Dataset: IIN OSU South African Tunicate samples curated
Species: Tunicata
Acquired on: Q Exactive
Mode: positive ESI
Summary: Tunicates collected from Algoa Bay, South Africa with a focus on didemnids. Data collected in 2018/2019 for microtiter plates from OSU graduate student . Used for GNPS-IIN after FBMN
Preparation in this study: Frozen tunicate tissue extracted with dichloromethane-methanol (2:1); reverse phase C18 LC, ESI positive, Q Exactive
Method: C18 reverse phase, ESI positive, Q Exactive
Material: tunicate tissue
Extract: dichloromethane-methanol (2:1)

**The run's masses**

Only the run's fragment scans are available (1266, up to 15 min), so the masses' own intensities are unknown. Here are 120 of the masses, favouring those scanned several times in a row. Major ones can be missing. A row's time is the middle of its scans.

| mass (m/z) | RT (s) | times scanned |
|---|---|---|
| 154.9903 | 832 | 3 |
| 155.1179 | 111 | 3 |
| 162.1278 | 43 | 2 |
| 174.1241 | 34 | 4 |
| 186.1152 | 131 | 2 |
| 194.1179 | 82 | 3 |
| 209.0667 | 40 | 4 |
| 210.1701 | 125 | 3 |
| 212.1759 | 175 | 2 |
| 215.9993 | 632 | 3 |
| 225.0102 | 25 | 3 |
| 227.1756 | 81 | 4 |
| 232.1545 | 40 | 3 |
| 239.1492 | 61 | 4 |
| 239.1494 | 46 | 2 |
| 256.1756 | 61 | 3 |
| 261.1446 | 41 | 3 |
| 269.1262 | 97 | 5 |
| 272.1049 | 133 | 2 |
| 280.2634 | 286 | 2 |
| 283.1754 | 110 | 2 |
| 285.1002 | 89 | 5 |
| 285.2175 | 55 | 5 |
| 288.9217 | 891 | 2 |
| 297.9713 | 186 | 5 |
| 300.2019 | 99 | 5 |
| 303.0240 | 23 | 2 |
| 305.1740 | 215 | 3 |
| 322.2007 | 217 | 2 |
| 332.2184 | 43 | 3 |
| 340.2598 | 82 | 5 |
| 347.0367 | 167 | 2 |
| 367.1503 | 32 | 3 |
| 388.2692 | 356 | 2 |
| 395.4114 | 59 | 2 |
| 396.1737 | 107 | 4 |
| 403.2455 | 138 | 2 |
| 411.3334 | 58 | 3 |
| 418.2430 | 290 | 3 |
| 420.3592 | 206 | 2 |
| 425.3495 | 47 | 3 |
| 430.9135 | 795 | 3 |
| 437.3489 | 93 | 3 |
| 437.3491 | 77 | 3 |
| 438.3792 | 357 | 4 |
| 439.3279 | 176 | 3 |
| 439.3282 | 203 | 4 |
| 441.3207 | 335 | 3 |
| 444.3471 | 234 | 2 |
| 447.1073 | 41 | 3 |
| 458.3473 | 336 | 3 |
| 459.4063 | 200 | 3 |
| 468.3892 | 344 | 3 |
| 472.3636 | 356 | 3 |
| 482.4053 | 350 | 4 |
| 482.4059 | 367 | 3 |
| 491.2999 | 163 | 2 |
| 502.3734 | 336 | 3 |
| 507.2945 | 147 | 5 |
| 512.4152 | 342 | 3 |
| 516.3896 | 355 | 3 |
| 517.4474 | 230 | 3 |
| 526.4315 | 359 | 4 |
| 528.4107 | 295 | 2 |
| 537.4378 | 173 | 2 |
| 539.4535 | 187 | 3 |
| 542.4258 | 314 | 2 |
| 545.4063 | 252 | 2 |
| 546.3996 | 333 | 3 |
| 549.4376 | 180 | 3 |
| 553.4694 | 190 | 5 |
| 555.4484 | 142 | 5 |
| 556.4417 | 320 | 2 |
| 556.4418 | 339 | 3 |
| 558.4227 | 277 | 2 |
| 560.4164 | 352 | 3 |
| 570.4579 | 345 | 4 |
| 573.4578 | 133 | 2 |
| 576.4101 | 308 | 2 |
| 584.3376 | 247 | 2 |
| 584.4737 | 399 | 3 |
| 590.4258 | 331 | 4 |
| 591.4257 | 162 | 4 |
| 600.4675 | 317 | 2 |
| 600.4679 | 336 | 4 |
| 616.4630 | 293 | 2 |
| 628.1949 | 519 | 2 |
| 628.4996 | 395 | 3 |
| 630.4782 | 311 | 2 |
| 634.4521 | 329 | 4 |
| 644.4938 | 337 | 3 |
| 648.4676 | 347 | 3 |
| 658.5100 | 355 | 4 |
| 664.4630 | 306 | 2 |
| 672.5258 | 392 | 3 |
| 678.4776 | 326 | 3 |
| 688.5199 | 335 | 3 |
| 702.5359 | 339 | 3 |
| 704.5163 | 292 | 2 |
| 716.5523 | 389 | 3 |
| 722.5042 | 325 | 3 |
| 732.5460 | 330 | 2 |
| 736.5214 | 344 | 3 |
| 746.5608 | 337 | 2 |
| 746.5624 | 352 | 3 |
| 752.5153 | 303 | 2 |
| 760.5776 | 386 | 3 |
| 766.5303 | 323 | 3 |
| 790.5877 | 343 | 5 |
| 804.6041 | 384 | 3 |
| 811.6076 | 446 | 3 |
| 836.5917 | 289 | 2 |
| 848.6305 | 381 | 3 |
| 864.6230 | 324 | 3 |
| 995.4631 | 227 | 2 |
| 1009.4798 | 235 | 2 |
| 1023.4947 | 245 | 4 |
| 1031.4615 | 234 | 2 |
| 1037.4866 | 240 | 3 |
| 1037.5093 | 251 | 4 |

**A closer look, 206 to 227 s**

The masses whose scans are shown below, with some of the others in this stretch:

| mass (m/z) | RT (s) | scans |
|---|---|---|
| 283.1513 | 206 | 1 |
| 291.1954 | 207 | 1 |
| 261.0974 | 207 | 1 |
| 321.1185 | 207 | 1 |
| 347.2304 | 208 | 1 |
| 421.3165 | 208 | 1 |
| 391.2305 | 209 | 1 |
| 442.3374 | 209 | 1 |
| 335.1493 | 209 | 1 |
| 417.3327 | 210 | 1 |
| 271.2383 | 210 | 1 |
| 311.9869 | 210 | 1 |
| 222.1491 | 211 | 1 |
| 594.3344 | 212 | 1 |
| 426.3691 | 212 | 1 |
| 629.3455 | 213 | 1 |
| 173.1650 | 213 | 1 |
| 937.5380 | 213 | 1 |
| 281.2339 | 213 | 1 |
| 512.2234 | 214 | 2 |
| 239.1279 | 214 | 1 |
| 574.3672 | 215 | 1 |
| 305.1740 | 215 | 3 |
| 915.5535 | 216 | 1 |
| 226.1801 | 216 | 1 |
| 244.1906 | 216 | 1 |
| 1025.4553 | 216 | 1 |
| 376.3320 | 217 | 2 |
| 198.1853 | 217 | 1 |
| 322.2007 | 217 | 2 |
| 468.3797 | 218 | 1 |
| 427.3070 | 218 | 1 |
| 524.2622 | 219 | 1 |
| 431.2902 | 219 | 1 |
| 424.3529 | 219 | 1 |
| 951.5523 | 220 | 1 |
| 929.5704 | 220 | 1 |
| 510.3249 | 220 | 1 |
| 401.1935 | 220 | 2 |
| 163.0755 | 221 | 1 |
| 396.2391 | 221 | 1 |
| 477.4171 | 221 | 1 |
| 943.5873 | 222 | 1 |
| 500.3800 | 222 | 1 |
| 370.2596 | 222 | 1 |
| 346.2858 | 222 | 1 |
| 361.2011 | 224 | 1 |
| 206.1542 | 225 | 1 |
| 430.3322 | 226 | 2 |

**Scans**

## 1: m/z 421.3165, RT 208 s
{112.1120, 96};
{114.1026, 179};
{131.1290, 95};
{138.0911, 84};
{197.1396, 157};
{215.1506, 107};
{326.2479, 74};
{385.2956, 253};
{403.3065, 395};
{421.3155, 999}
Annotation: Ion formula probably C23H41N4O3+.

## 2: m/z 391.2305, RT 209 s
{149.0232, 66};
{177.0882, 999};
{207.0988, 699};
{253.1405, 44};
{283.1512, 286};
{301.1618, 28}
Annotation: [M+H]+, C15H30N6O6, COCN(COC)c1nc(N(COC)COC)nc(N(COC)COC)n1, Hexa(methoxymethyl)melamine [level 2]. Class: Organic nitrogen compounds / Organonitrogen compounds.

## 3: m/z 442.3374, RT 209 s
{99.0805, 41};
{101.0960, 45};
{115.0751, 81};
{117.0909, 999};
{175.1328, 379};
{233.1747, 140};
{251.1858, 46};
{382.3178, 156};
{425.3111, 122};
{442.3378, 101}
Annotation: Precursor loses NH3 to 425.3111, C2H4O2 to 382.3178. Likely PPG (7), CC(O)COC(C)COC(C)COC(C)COC(C)COC(C)COC(C)CO (C21H44O8, [M+NH4]+). Class: Organooxygen compounds.
Chance of each structure for C21H44O8 [M+NH4]+:
  75% PPG (7), CC(O)COC(C)COC(C)COC(C)COC(C)COC(C)COC(C)CO
  4% CC(O)COCC(C)OCC(C)OCC(C)OCC(C)OCC(C)OCC(C)O
  21% not listed

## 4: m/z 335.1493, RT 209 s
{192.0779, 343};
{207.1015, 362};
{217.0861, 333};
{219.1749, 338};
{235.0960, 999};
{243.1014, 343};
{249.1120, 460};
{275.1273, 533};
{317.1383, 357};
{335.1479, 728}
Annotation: Ion formula C18H23O6+; adduct and structure open.

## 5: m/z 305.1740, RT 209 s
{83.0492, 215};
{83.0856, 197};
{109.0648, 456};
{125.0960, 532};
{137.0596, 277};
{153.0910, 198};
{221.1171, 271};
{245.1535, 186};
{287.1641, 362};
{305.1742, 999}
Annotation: Ion formula C18H25O4+; adduct and structure open.

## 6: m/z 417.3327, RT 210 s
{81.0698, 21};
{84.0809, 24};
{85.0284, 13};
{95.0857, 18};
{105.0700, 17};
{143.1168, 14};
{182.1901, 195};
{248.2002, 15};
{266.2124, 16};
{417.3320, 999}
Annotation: Ion formula probably C22H45N2O5+.
Chance of each structure for C22H44N2O5 [M+H]+:
  46% CC(C)C(NC(=O)OC(C)(C)C)C(CO)CC(C)(C)CCNC(=O)OC(C)(C)C
  54% not listed

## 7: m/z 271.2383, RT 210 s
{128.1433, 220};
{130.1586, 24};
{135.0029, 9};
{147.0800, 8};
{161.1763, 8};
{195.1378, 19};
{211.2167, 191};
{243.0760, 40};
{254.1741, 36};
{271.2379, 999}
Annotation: Precursor loses C2H4O2 to 211.2167. Ion formula probably C15H31N2O2+. This scan alone may not settle the call.

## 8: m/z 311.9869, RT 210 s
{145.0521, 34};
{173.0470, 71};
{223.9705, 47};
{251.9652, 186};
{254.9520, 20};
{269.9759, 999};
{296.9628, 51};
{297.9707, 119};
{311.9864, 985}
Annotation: Precursor loses C2H2O to 269.9759, C2H4O2 to 251.9652. Ion formula probably C12H11BrNO4+.
Chance of each structure for C12H10BrNO4 [M+H]+:
  14% methyl 8-bromo-7-methoxy-4-oxo-1H-quinoline-2-carboxylate, COC(=O)c1cc(=O)c2ccc(OC)c(Br)c2[nH]1
  4% methyl 3-bromo-6-methoxy-4-oxo-1H-quinoline-2-carboxylate, COC(=O)c1[nH]c2ccc(OC)cc2c(=O)c1Br
  82% not listed

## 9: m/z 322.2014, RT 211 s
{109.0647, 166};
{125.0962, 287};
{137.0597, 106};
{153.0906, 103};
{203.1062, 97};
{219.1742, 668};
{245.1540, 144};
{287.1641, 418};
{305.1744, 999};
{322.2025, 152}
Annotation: C18H28NO4+; most likely C18H24O4 as [M+NH4]+. No structure assigned.

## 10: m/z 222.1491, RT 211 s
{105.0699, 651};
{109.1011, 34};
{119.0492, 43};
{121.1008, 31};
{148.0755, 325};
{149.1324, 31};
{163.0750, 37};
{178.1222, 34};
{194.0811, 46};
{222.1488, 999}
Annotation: Ion formula C13H20NO2+; adduct and structure open.

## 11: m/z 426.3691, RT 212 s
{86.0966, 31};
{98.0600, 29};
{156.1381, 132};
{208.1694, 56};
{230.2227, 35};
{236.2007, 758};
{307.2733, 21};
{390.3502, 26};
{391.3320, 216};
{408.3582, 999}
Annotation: C24H48N3O3+; most likely C24H47N3O3 as [M+H]+. No structure assigned.

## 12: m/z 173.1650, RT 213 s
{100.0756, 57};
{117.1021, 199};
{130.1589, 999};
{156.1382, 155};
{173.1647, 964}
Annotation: C9H21N2O+; most likely C9H20N2O as [M+H]+. No structure assigned. Class: Organic carbonic acids and derivatives.
Chance of each structure for C9H20N2O [M+H]+:
  46% 1,1-dibutylurea, CCCCN(CCCC)C(N)=O
  54% not listed

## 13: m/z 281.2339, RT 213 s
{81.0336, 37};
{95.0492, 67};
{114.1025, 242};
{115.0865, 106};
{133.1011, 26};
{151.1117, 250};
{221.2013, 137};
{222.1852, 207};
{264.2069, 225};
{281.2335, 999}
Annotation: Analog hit: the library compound | CCCCCCCCCC(=O)NCCCCN=C(N)N | [M+H]+ | delta -4.0313 | -H4. Formula C15H28N4O, [M+H]+. Suggests four fewer hydrogens (two more double bonds or rings). The scaffold is a hypothesis.

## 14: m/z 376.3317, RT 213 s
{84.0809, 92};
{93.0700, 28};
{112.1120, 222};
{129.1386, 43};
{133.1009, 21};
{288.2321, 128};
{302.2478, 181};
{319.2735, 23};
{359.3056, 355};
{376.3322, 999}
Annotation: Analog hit: FA 18:3 amide of spermidine | [M+H]+ | delta -30.0470 | -C2H6. Ion C23H42N3O+, neutral C23H41N3O. The link is tentative.

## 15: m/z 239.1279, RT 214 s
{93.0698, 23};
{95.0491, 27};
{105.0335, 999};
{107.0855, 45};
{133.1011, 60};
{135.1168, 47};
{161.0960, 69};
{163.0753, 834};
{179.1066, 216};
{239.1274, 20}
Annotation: C13H19O4+; most likely C13H18O4 as [M+H]+. No structure assigned. Class: Benzene and substituted derivatives.

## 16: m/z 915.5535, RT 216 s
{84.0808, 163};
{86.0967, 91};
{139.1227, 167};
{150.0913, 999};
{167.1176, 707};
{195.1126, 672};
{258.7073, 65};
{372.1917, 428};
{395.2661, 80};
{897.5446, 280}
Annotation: Precursor loses H2O to 897.5446. Low-mass fragments fit 139.1227 C8H15N2+, 86.0967 C5H12N+, 84.0808 C5H10N+. Often a marker: 84.0808 (lysine or pipecolate immonium); isomers are possible. No confident formula. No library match.

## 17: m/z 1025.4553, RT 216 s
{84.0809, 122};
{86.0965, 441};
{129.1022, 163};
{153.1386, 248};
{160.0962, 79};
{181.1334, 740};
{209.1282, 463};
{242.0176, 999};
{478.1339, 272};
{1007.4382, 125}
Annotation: Low-mass fragments fit 153.1386 C9H17N2+, 86.0965 C5H12N+, 84.0809 C5H10N+. Often a marker: 86.0965 (leucine or isoleucine immonium); isomers are possible. No confident formula. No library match.

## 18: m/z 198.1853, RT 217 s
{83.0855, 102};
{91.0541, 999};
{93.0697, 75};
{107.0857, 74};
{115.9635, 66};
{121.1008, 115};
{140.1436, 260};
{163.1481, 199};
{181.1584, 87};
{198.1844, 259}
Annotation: Ion formula C12H24NO+; adduct and structure open.

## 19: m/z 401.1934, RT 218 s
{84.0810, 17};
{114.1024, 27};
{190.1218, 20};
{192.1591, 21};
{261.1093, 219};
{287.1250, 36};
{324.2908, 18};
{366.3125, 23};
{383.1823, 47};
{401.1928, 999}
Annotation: Precursor loses H2O to 383.1823. C21H30NaO6+; most likely C21H30O6 as [M+Na]+. No structure assigned.
Chance of each structure for C21H30O6 [M+Na]+:
  26% 6-beta-Hydroxycortisol, CC12CCC(=O)C=C1C(O)CC1C2C(O)CC2(C)C1CCC2(O)C(=O)CO
  74% not listed

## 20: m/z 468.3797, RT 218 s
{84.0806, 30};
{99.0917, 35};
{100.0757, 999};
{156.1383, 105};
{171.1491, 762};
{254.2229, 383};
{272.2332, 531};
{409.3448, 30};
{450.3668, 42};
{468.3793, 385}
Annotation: Ion formula C26H50N3O4+; adduct and structure open.

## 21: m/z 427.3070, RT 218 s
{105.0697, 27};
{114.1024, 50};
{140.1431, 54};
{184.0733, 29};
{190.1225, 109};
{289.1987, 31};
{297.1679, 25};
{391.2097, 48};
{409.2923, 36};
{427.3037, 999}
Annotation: Ion formula probably C25H39N4O2+.
Chance of each structure for C25H35N3O2 [M+NH4]+:
  13% CCN(CC)Cc1ccc(C(=O)N(CCc2ccccc2OC)C2CCNC2)cc1
  87% not listed

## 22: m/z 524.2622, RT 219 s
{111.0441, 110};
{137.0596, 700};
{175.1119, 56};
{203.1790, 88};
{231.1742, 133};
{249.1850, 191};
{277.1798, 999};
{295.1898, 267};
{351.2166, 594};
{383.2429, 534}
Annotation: Precursor loses C2H8NO4P to 383.2429. Ranked ion formulas (unconfirmed): C23H43NO10P+, score 0.26; C30H38NO7+, score 0.10. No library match.

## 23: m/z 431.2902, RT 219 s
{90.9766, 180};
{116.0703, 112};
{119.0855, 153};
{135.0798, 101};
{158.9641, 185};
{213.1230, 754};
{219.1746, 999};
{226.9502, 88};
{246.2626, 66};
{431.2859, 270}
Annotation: Ion formula probably C25H39N2O4+.

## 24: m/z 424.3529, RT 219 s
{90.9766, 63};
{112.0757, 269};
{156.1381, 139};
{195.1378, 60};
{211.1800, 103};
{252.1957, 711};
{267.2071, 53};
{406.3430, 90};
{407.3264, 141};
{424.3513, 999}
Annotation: C24H46N3O3+; most likely C24H45N3O3 as [M+H]+. No structure assigned.

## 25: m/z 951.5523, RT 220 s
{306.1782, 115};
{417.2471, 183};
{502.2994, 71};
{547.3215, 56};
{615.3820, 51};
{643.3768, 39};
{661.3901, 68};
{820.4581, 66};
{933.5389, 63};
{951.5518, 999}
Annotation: Precursor loses H2O to 933.5389. No confident formula. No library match.

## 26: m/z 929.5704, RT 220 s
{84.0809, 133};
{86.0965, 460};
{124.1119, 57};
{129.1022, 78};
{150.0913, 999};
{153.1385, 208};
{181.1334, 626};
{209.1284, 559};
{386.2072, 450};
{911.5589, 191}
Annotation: Precursor loses H2O to 911.5589. Low-mass fragments fit 153.1385 C9H17N2+, 124.1119 C8H14N+, 86.0965 C5H12N+, 84.0809 C5H10N+. Often a marker: 86.0965 (leucine or isoleucine immonium); isomers are possible. No confident formula. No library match.

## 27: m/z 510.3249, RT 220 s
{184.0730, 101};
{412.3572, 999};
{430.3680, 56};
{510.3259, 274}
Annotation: Ion formula probably C28H48NO5S+.

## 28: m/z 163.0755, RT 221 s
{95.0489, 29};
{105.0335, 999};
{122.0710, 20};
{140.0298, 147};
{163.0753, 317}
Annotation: Ion formula C10H11O2+; adduct and structure open.

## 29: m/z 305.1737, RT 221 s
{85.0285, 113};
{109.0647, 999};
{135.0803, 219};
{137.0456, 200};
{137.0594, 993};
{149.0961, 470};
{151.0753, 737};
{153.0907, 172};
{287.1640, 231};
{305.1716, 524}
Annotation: Comes out with scan 9, and the two masses fit one molecule, C18H24O4, as [M+NH4]+ there and [M+H]+ here. Going by this scan only: Precursor loses H2O to 287.1640. Low-mass fragments fit 85.0285 C4H5O2+. Ranked ion formulas (unconfirmed): C18H25O4+, score 0.88; C13H26ClN4O2+, score 0.09. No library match. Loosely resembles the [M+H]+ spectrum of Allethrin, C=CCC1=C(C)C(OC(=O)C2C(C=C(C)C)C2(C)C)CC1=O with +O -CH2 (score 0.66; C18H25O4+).

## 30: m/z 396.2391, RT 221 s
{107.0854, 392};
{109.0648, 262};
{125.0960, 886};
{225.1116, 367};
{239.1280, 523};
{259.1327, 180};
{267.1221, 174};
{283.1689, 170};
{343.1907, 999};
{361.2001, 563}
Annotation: Appears at about the same time as scan 19, and together they fit one molecule, C21H30O6, as [M+Na]+ there and [M+NH4]+ here. Without that clue: Low-mass fragments fit 107.0854 C8H11+. Ranked ion formulas (unconfirmed): C21H34NO6+, score 0.61. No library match.

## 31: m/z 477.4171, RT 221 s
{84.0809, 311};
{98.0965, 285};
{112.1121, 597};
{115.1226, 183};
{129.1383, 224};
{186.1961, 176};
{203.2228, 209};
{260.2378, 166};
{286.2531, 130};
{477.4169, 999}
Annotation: Low-mass fragments fit 129.1383 C7H17N2+, 115.1226 C6H15N2+, 112.1121 C7H14N+, 98.0965 C6H12N+, 84.0809 C5H10N+. Often a marker: 84.0809 (lysine or pipecolate immonium); isomers are possible. Ranked ion formulas (unconfirmed): C28H53N4O2+, score 0.13. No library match.

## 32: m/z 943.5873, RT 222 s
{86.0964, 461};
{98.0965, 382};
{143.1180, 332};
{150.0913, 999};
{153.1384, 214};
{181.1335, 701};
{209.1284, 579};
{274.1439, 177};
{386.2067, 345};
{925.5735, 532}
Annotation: Precursor loses H2O to 925.5735. Low-mass fragments fit 153.1384 C9H17N2+, 98.0965 C6H12N+, 86.0964 C5H12N+. Often a marker: 86.0964 (leucine or isoleucine immonium); isomers are possible. No confident formula. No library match.

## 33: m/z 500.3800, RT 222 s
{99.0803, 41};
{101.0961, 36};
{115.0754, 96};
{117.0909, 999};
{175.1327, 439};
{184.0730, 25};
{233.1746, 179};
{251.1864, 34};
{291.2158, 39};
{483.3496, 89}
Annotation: Likely PPG (8), CC(O)COC(C)COC(C)COC(C)COC(C)COC(C)COC(C)COC(C)CO (C24H50O9, [M+NH4]+). Class: Organooxygen compounds.
Chance of each structure for C24H50O9 [M+NH4]+:
  77% PPG (8), CC(O)COC(C)COC(C)COC(C)COC(C)COC(C)COC(C)COC(C)CO
  5% OCCCOCCCOCCCOCCCOCCCOCCCOCCCOCCCO
  4% CC(O)COC(C)COC(C)COC(C)COCC(C)OCC(C)OCC(C)OCC(C)O
  14% not listed

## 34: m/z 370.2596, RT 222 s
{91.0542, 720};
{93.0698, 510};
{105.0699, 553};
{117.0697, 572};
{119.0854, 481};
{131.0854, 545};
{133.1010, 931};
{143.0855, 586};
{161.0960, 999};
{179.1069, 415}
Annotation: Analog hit: 7-hydroxy-1,4a-dimethyl-9-oxo-7-propan-2-yl-2,3,4,4b,5,6,10,10a-octahydrophenanthrene-1-carboxylic acid | CC(C)C1(O)C=C2C(=O)CC3C(C)(C(=O)O)CCCC3(C)C2CC1 | [M+NH4]+ | delta +18.0106 | +H2O. That gives C20H36NO5+. The link is tentative.

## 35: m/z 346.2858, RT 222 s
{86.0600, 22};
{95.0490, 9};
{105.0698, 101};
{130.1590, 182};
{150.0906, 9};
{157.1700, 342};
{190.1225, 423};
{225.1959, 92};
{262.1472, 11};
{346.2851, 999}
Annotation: Ion formula probably C21H36N3O+.

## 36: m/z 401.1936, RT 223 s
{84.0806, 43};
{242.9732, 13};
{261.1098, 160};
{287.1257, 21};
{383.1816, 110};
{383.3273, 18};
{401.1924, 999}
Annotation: Precursor loses H2O to 383.1816. Low-mass fragments fit 84.0806 C5H10N+. Often a marker: 84.0806 (lysine or pipecolate immonium); isomers are possible. No confident formula. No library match.

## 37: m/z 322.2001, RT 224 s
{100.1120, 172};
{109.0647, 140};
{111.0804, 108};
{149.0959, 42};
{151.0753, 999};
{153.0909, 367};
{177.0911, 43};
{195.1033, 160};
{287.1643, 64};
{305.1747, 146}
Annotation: Precursor loses NH3 to 305.1747. Ion formula probably C18H28NO4+.

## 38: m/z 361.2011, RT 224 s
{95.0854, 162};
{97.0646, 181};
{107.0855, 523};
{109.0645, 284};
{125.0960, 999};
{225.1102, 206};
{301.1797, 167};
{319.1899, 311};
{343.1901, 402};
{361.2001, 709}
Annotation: Ion formula C21H29O5+; adduct and structure open.

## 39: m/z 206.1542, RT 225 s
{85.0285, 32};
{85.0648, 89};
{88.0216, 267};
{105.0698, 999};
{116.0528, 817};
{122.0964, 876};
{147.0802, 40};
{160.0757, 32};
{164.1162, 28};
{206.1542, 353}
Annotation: C13H20NO+; most likely C13H19NO as [M+H]+. No structure assigned.
Chance of each structure for C13H19NO [M+H]+:
  19% N-(2-phenylethyl)pentanamide, CCCCC(=O)NCCc1ccccc1
  19% 3-methyl-n-(2-phenylethyl)butanamide, CC(C)CC(=O)NCCc1ccccc1
  3% 2-Methylbutyric acid 2-phenylethylamide, CCC(C)C(=O)NCCc1ccccc1
  59% not listed

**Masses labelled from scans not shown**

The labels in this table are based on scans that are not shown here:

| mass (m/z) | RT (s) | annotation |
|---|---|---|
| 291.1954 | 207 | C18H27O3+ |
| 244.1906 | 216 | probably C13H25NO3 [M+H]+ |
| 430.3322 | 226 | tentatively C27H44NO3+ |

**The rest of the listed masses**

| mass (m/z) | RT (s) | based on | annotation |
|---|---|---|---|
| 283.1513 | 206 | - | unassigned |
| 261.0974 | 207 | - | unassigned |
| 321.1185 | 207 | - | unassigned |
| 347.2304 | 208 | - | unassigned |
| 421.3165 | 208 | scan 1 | tentatively C23H41N4O3+ |
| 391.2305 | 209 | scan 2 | putatively Hexa(methoxymethyl)melamine, C15H30N6O6 [M+H]+, usually a lab contaminant |
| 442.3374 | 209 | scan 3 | likely PPG (7), C21H44O8 [M+NH4]+, usually a lab contaminant |
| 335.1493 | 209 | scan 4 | C18H23O6+ |
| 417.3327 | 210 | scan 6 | tentatively C22H45N2O5+ |
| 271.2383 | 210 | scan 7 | tentatively C15H31N2O2+ |
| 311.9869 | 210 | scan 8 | tentatively C12H11BrNO4+ |
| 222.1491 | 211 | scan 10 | C13H20NO2+ |
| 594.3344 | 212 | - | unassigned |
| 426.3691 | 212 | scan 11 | probably C24H47N3O3 [M+H]+ |
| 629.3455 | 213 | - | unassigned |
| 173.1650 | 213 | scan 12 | probably C9H20N2O [M+H]+ |
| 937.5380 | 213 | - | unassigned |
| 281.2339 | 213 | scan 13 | probably C15H28N4O [M+H]+ |
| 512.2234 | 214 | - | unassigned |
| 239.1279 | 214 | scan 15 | probably C13H18O4 [M+H]+ |
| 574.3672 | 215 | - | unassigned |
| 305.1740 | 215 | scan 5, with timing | probably [M+H]+ of the molecule that gives 322.2007 (C18H24O4) |
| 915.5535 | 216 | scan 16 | unassigned |
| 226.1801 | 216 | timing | probably [M+H-H2O]+ of the molecule that gives 244.1906 (C13H25NO3) |
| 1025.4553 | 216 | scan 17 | unassigned |
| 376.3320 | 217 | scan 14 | probably C23H41N3O [M+H]+ |
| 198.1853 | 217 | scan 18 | C12H24NO+ |
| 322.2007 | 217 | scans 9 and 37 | probably C18H24O4 [M+NH4]+ |
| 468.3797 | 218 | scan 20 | C26H50N3O4+ |
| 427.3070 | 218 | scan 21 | tentatively C25H39N4O2+ |
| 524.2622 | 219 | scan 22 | unassigned |
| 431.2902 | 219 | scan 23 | tentatively C25H39N2O4+ |
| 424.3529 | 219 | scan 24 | probably C24H45N3O3 [M+H]+ |
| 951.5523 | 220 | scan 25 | unassigned |
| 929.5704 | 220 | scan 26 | unassigned |
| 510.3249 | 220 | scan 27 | tentatively C28H48NO5S+ |
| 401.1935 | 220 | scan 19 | probably C21H30O6 [M+Na]+ |
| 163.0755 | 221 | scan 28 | C10H11O2+ |
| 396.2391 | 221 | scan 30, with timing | probably [M+NH4]+ of the molecule that gives 401.1935 (C21H30O6) |
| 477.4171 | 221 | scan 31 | unassigned |
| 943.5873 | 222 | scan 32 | unassigned |
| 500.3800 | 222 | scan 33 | likely PPG (8), C24H50O9 [M+NH4]+, usually a lab contaminant |
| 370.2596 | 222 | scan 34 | C20H36NO5+ |
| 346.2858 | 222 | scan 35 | tentatively C21H36N3O+ |
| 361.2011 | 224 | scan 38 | C21H29O5+ |
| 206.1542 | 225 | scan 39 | probably C13H19NO [M+H]+ |

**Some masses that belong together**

- At 216 s, 2 masses probably come from one molecule, C13H25NO3: 244.1906 [M+H]+ and 226.1801 [M+H-H2O]+.
- At 217 s, 2 masses probably come from one molecule, C18H24O4: 322.2007 [M+NH4]+ and 305.1740 [M+H]+.
- At 220 s, 2 masses probably come from one molecule, C21H30O6: 401.1935 [M+Na]+ and 396.2391 [M+NH4]+.